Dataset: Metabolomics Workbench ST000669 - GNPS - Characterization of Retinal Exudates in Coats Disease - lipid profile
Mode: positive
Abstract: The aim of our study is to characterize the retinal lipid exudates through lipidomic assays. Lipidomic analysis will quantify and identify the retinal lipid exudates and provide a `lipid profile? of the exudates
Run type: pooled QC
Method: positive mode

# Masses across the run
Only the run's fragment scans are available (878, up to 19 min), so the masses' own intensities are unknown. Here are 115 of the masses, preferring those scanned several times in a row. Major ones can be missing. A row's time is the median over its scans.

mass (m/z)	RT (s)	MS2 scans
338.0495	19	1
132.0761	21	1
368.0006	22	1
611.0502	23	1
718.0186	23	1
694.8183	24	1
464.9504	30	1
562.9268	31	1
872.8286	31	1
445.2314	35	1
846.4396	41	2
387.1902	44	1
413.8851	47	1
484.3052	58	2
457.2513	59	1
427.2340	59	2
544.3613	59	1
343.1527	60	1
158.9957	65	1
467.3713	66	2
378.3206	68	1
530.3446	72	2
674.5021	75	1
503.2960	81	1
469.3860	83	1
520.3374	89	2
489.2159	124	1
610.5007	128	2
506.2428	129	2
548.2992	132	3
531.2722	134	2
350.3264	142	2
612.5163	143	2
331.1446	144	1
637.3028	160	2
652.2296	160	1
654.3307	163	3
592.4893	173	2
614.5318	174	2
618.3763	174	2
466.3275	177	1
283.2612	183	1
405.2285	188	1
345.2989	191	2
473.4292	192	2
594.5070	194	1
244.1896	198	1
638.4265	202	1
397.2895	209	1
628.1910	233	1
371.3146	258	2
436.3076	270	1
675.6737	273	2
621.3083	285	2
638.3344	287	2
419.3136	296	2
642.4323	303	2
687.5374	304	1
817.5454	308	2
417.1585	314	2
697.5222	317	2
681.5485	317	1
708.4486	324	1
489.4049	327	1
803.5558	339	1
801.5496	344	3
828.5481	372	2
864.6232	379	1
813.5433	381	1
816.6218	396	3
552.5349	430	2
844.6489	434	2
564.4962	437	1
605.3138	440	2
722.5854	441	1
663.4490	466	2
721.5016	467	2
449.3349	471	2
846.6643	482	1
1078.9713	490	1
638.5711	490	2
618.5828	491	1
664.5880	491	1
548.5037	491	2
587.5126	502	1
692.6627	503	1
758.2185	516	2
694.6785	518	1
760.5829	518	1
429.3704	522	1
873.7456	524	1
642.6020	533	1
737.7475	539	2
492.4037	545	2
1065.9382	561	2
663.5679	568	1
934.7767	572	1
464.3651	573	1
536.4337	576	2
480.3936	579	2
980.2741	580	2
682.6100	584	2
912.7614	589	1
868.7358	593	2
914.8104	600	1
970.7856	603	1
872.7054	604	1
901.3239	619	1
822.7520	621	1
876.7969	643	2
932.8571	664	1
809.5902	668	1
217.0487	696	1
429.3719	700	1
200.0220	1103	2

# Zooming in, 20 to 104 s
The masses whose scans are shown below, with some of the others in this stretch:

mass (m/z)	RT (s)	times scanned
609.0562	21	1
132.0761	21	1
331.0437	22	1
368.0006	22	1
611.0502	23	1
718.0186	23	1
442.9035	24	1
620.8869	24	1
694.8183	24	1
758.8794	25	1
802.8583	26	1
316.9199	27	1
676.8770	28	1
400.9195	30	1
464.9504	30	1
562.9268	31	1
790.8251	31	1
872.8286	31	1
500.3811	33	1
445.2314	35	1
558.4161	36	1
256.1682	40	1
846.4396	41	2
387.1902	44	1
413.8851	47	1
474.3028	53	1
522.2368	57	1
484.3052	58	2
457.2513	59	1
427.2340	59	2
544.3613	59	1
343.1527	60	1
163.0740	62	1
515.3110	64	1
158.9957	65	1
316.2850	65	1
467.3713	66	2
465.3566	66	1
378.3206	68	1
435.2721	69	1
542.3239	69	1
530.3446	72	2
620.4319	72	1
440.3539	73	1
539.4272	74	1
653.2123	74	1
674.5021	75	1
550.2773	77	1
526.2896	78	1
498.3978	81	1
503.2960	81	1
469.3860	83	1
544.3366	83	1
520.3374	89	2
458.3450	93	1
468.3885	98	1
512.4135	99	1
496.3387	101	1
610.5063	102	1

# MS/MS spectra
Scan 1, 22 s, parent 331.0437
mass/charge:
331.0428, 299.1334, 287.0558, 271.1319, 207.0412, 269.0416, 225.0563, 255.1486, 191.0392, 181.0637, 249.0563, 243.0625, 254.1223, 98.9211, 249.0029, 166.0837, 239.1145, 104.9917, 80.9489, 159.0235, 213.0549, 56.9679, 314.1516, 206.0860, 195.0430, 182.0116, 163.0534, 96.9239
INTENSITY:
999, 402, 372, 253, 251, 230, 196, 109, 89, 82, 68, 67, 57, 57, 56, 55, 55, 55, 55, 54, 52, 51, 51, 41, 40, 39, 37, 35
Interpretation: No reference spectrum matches. No formula scored well. Neutral losses: CO2 to 287.0558.

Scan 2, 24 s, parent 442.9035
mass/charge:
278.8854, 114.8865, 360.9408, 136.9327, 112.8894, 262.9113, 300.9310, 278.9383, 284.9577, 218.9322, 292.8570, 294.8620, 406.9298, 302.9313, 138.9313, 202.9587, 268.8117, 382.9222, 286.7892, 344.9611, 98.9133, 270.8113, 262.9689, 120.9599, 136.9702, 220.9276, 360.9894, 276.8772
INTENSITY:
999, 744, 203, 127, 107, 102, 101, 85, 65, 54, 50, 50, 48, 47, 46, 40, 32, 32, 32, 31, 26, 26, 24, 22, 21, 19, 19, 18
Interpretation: Reads as inorganic or metal-containing ion. A better scan would help confirm this. Confidence 0.64.

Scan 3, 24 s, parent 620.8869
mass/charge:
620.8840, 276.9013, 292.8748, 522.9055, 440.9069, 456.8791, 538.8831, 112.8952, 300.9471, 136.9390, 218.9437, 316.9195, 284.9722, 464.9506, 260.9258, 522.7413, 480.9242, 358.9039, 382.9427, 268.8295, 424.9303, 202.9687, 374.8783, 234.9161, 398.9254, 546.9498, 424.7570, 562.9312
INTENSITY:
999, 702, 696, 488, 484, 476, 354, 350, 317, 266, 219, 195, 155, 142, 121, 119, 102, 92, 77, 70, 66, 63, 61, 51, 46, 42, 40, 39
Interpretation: Reads as inorganic or metal-containing ion. Confidence 0.80.

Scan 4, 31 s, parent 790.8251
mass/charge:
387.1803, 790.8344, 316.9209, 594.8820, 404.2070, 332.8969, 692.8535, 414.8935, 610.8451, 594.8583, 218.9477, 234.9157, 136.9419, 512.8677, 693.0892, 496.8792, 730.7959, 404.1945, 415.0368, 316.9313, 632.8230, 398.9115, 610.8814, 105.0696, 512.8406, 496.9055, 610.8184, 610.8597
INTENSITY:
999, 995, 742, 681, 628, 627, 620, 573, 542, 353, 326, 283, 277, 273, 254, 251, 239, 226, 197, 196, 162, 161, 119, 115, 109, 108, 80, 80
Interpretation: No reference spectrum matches. No formula scored well. Neutral losses: H3PO4 to 692.8535. Small ions: 105.0696 C8H9+.

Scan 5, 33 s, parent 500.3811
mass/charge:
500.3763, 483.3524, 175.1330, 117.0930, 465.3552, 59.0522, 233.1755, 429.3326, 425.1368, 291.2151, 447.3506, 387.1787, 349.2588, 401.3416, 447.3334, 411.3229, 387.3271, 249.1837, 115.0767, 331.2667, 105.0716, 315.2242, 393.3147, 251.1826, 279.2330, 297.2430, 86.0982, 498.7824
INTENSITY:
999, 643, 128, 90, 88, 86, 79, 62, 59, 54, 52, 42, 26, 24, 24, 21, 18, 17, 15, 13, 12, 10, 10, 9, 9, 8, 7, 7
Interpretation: Tentatively PPG (8), CC(O)COC(C)COC(C)COC(C)COC(C)COC(C)COC(C)COC(C)CO or a related isomer (C24H50O9, [M+NH4]+). A better scan would help confirm this. Confidence 0.56.
Chance of each structure for C24H50O9 [M+NH4]+:
  PPG (8), CC(O)COC(C)COC(C)COC(C)COC(C)COC(C)COC(C)COC(C)CO: 38%
  CC(O)COC(C)COC(C)COC(C)COCC(C)OCC(C)OCC(C)OCC(C)O: 4%
  other: 58%

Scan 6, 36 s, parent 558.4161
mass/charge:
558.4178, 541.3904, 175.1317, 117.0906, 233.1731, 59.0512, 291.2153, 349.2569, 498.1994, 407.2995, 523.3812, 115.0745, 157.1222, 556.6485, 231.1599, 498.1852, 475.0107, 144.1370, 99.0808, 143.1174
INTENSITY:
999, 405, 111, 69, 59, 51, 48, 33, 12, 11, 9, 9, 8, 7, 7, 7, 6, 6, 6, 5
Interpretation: Tentatively PPG (9), CC(O)COC(C)COC(C)COC(C)COC(C)COC(C)COC(C)COC(C)COC(C)CO (C27H56O10, [M+NH4]+). Confidence 0.67.
Chance of each structure for C27H56O10 [M+NH4]+:
  PPG (9), CC(O)COC(C)COC(C)COC(C)COC(C)COC(C)COC(C)COC(C)COC(C)CO: 67%
  other: 33%

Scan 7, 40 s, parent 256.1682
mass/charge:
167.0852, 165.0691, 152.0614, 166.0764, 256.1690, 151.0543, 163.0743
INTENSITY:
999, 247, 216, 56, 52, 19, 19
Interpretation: Ion formula C17H22NO+; adduct and structure open. Confidence 1.00. Likely class: Benzene and substituted derivatives.

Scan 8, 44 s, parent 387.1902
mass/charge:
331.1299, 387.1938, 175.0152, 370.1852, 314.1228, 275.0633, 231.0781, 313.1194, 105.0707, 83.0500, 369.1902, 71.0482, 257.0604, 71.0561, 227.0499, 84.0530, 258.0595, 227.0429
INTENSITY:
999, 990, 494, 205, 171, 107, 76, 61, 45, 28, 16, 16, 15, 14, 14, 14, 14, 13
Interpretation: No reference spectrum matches. Ranked ion formulas (unconfirmed): C17H33NaO6P+, score 0.10. Neutral losses: C4H8 to 331.1299.

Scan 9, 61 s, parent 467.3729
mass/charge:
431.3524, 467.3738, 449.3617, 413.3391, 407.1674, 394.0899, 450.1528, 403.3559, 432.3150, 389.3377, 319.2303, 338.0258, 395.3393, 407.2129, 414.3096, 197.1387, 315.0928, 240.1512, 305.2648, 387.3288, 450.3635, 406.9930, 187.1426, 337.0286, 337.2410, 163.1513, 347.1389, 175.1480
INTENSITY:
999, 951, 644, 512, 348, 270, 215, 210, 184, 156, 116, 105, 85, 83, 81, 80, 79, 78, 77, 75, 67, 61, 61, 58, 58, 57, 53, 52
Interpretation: Ion formula C28H51O5+; adduct and structure open. Confidence 0.96.

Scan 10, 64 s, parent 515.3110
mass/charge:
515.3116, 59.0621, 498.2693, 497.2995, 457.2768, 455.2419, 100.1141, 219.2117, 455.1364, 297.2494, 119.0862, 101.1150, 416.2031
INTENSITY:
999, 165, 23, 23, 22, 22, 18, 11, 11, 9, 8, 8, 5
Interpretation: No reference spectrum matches. No formula scored well. Neutral losses: H2O to 497.2995. Small ions: 119.0862 C9H11+.

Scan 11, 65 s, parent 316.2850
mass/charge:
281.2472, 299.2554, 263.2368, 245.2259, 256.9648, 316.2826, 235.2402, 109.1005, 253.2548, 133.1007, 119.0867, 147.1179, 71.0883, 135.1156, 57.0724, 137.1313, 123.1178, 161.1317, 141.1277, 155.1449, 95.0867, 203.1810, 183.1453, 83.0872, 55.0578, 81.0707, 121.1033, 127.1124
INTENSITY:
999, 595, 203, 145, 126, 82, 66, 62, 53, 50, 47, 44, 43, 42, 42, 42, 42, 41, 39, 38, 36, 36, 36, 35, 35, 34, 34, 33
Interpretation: C18H38NO3+; most likely C18H34O3 as [M+NH4]+. No structure assigned. Confidence 0.96. Likely class: Fatty Acyls.
Chance of each structure for C18H34O3 [M+NH4]+:
  10-Oxooctadecanoic acid, CCCCCCCCC(=O)CCCCCCCCC(=O)O: 19%
  FA 18:1+1O, CCCCCCCCC1OC1CCCCCCCC(=O)O: 13%
  9-Oxooctadecanoic acid, CCCCCCCCCC(=O)CCCCCCCC(=O)O: 10%
  8-oxo-octadecanoic acid, CCCCCCCCCCC(=O)CCCCCCC(=O)O: 3%
  12-Oxooctadecanoic acid, CCCCCCC(=O)CCCCCCCCCCC(=O)O: 3%
  other: 52%

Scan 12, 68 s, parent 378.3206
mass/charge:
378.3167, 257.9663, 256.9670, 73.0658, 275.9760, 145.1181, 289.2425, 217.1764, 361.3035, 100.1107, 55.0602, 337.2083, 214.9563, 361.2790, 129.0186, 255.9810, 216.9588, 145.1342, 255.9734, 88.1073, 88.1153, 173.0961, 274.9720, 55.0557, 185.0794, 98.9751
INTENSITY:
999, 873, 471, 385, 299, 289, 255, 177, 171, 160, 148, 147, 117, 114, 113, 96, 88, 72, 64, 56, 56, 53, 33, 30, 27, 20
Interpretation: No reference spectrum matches. No formula scored well. Small ions: 145.1342 C7H17N2O+, 100.1107 C6H14N+, 73.0658 C4H9O+.

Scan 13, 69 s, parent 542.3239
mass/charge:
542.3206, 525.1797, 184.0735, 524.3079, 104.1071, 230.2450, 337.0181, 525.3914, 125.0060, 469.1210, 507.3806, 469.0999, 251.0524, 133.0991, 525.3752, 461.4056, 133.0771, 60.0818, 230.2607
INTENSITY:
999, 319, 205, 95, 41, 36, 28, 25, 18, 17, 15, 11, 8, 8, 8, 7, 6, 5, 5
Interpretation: Lipid: LPC 20:5 (C28H48NO7P, [M+H]+).

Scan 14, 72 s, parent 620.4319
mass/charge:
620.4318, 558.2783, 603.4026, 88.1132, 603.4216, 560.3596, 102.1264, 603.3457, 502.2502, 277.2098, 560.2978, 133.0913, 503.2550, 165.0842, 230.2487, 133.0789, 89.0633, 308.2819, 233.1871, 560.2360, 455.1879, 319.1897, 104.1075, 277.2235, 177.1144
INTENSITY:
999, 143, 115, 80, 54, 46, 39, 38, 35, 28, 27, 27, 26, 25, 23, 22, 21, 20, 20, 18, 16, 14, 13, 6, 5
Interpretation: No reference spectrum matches. No formula scored well. Small ions: 104.1075 C5H14NO+, 102.1264 C6H16N+, 88.1132 C5H14N+.

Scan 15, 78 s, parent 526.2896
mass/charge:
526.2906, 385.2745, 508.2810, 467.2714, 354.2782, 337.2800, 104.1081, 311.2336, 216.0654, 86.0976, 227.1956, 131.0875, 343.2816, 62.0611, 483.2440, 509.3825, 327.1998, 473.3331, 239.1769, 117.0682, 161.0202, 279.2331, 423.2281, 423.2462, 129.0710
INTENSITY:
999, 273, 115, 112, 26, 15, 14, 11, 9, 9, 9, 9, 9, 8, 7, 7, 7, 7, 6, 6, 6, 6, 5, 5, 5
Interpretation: Lipid: LPE 22:6 (C27H44NO7P, [M+H]+).

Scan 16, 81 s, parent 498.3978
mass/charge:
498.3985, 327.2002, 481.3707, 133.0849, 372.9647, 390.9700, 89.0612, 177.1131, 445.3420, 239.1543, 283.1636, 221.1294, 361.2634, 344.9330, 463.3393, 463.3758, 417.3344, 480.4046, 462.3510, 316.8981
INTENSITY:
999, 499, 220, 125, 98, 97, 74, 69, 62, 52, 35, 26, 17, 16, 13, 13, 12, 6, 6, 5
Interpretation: C25H56NO8+; most likely C25H52O8 as [M+NH4]+. No structure assigned. Confidence 0.95. Likely class: Organooxygen compounds.

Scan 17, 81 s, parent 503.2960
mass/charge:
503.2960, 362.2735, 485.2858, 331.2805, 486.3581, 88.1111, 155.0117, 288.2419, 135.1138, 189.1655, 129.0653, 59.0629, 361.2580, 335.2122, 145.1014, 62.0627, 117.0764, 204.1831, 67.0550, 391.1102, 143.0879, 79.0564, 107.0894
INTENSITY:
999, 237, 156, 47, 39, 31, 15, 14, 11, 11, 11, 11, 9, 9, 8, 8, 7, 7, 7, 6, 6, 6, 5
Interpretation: Best ion formula, uncertain: C27H44NaO7+.

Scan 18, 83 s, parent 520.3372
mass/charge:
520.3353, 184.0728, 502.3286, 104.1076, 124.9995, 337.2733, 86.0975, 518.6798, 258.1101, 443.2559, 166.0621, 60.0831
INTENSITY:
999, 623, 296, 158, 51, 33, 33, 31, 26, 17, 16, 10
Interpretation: Lipid: LPC 18:2 (C26H50NO7P, [M+H]+).

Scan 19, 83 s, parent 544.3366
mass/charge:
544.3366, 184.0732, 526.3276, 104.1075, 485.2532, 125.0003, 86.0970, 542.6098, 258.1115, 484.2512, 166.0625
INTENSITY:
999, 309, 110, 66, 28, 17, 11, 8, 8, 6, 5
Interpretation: lysophosphatidylcholine; LPC 20:4; C28H50NO7P; [M+H]+.

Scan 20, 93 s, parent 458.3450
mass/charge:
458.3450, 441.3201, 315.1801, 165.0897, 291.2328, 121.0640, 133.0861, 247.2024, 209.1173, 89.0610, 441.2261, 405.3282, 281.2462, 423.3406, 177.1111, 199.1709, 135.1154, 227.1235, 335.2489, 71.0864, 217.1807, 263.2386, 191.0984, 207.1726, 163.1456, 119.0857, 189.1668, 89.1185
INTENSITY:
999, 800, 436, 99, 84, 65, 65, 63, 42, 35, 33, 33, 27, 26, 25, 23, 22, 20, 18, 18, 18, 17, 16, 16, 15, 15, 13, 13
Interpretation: C25H48NO6+; most likely C25H44O6 as [M+NH4]+. No structure assigned. Confidence 0.97. Likely class: Benzene and substituted derivatives.
Chance of each structure for C25H44O6 [M+NH4]+:
  CCCCCCC(C)(C)c1ccc(OCCOCCOCCOCCOCCO)cc1: 50%
  CCCCCCCCCc1ccc(OCCOCCOCCOCCOCCO)cc1: 6%
  CCC(C)CCC(CC)c1ccc(OCCOCCOCCOCCOCCO)cc1: 4%
  CCCCCC(C)(CC)c1ccc(OCCOCCOCCOCCOCCO)cc1: 4%
  other: 36%

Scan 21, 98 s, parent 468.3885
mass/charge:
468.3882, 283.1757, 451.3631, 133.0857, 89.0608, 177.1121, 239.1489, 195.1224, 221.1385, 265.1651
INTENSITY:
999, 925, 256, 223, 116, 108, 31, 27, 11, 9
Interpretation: C24H54NO7+; most likely C24H50O7 as [M+NH4]+. No structure assigned. Confidence 0.98. Likely class: Organooxygen compounds.
Chance of each structure for C24H50O7 [M+NH4]+:
  Hexaethylene glycol monododecyl ether, CCCCCCCCCCCCOCCOCCOCCOCCOCCOCCO: 45%
  CCCCCCCCCCC(C)OCCOCCOCCOCCOCCOCCO (in silico): 4%
  CCCCCCCC(CCCC)OCCOCCOCCOCCOCCOCCO: 3%
  other: 48%

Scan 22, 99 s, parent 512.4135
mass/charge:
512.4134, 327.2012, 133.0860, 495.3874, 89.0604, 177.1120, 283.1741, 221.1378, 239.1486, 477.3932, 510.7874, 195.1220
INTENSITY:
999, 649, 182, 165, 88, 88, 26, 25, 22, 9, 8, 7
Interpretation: C26H58NO8+; most likely C26H54O8 as [M+NH4]+. No structure assigned. Confidence 0.97. Likely class: Organooxygen compounds.
Chance of each structure for C26H54O8 [M+NH4]+:
  Dodecylheptaglycol, CCCCCCCCCCCCOCCOCCOCCOCCOCCOCCOCCO: 18%
  CCCCCCCCCCC(C)OCCOCCOCCOCCOCCOCCOCCO (in silico): 7%
  CCCCCCCC(CCCC)OCCOCCOCCOCCOCCOCCOCCO: 6%
  other: 69%

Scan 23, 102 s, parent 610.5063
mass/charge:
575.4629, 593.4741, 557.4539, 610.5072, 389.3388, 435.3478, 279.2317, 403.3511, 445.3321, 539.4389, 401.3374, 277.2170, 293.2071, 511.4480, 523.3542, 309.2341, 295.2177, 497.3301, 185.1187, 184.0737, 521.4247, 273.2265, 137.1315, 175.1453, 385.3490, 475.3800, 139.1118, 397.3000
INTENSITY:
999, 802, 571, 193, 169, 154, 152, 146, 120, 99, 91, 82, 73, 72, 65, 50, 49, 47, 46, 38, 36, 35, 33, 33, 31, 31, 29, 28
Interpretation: C36H68NO6+; most likely C36H64O6 as [M+NH4]+. No structure assigned. Confidence 0.95.

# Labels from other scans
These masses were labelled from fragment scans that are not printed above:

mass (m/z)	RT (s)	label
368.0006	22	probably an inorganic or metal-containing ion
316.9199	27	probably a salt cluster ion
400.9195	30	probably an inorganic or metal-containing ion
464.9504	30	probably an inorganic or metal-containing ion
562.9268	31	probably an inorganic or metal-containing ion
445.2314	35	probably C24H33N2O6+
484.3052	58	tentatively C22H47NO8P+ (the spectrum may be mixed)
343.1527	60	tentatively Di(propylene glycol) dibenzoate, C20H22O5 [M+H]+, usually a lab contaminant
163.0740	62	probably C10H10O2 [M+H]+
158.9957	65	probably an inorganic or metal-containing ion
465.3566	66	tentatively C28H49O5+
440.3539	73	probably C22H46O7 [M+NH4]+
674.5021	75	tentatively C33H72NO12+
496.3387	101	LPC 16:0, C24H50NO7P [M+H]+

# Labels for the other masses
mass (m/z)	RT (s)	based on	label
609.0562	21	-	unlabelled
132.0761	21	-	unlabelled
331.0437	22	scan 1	unlabelled
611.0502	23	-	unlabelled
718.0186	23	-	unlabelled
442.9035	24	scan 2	probably an inorganic or metal-containing ion
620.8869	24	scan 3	probably an inorganic or metal-containing ion
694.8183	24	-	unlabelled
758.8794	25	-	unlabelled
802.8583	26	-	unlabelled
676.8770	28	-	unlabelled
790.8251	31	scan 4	unlabelled
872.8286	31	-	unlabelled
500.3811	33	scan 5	tentatively PPG (8) or an isomer, C24H50O9 [M+NH4]+, usually a lab contaminant
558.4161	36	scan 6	tentatively PPG (9), C27H56O10 [M+NH4]+, usually a lab contaminant
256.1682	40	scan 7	C17H22NO+
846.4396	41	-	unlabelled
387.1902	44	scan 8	unlabelled
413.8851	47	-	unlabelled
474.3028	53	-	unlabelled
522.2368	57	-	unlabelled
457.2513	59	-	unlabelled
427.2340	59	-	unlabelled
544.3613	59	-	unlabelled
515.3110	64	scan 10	unlabelled
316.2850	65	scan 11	probably C18H34O3 [M+NH4]+
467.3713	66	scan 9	C28H51O5+
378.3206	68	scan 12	unlabelled
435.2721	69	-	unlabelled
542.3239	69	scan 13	LPC 20:5, C28H48NO7P [M+H]+
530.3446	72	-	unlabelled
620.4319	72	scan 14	unlabelled
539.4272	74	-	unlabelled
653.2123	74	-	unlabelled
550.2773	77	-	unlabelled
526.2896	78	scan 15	LPE 22:6, C27H44NO7P [M+H]+
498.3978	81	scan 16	probably C25H52O8 [M+NH4]+
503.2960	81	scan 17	tentatively C27H44NaO7+
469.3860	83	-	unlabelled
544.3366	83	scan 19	LPC 20:4, C28H50NO7P [M+H]+
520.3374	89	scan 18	LPC 18:2, C26H50NO7P [M+H]+
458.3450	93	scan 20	probably C25H44O6 [M+NH4]+
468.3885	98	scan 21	probably C24H50O7 [M+NH4]+
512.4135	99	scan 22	probably C26H54O8 [M+NH4]+
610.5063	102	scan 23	probably C36H64O6 [M+NH4]+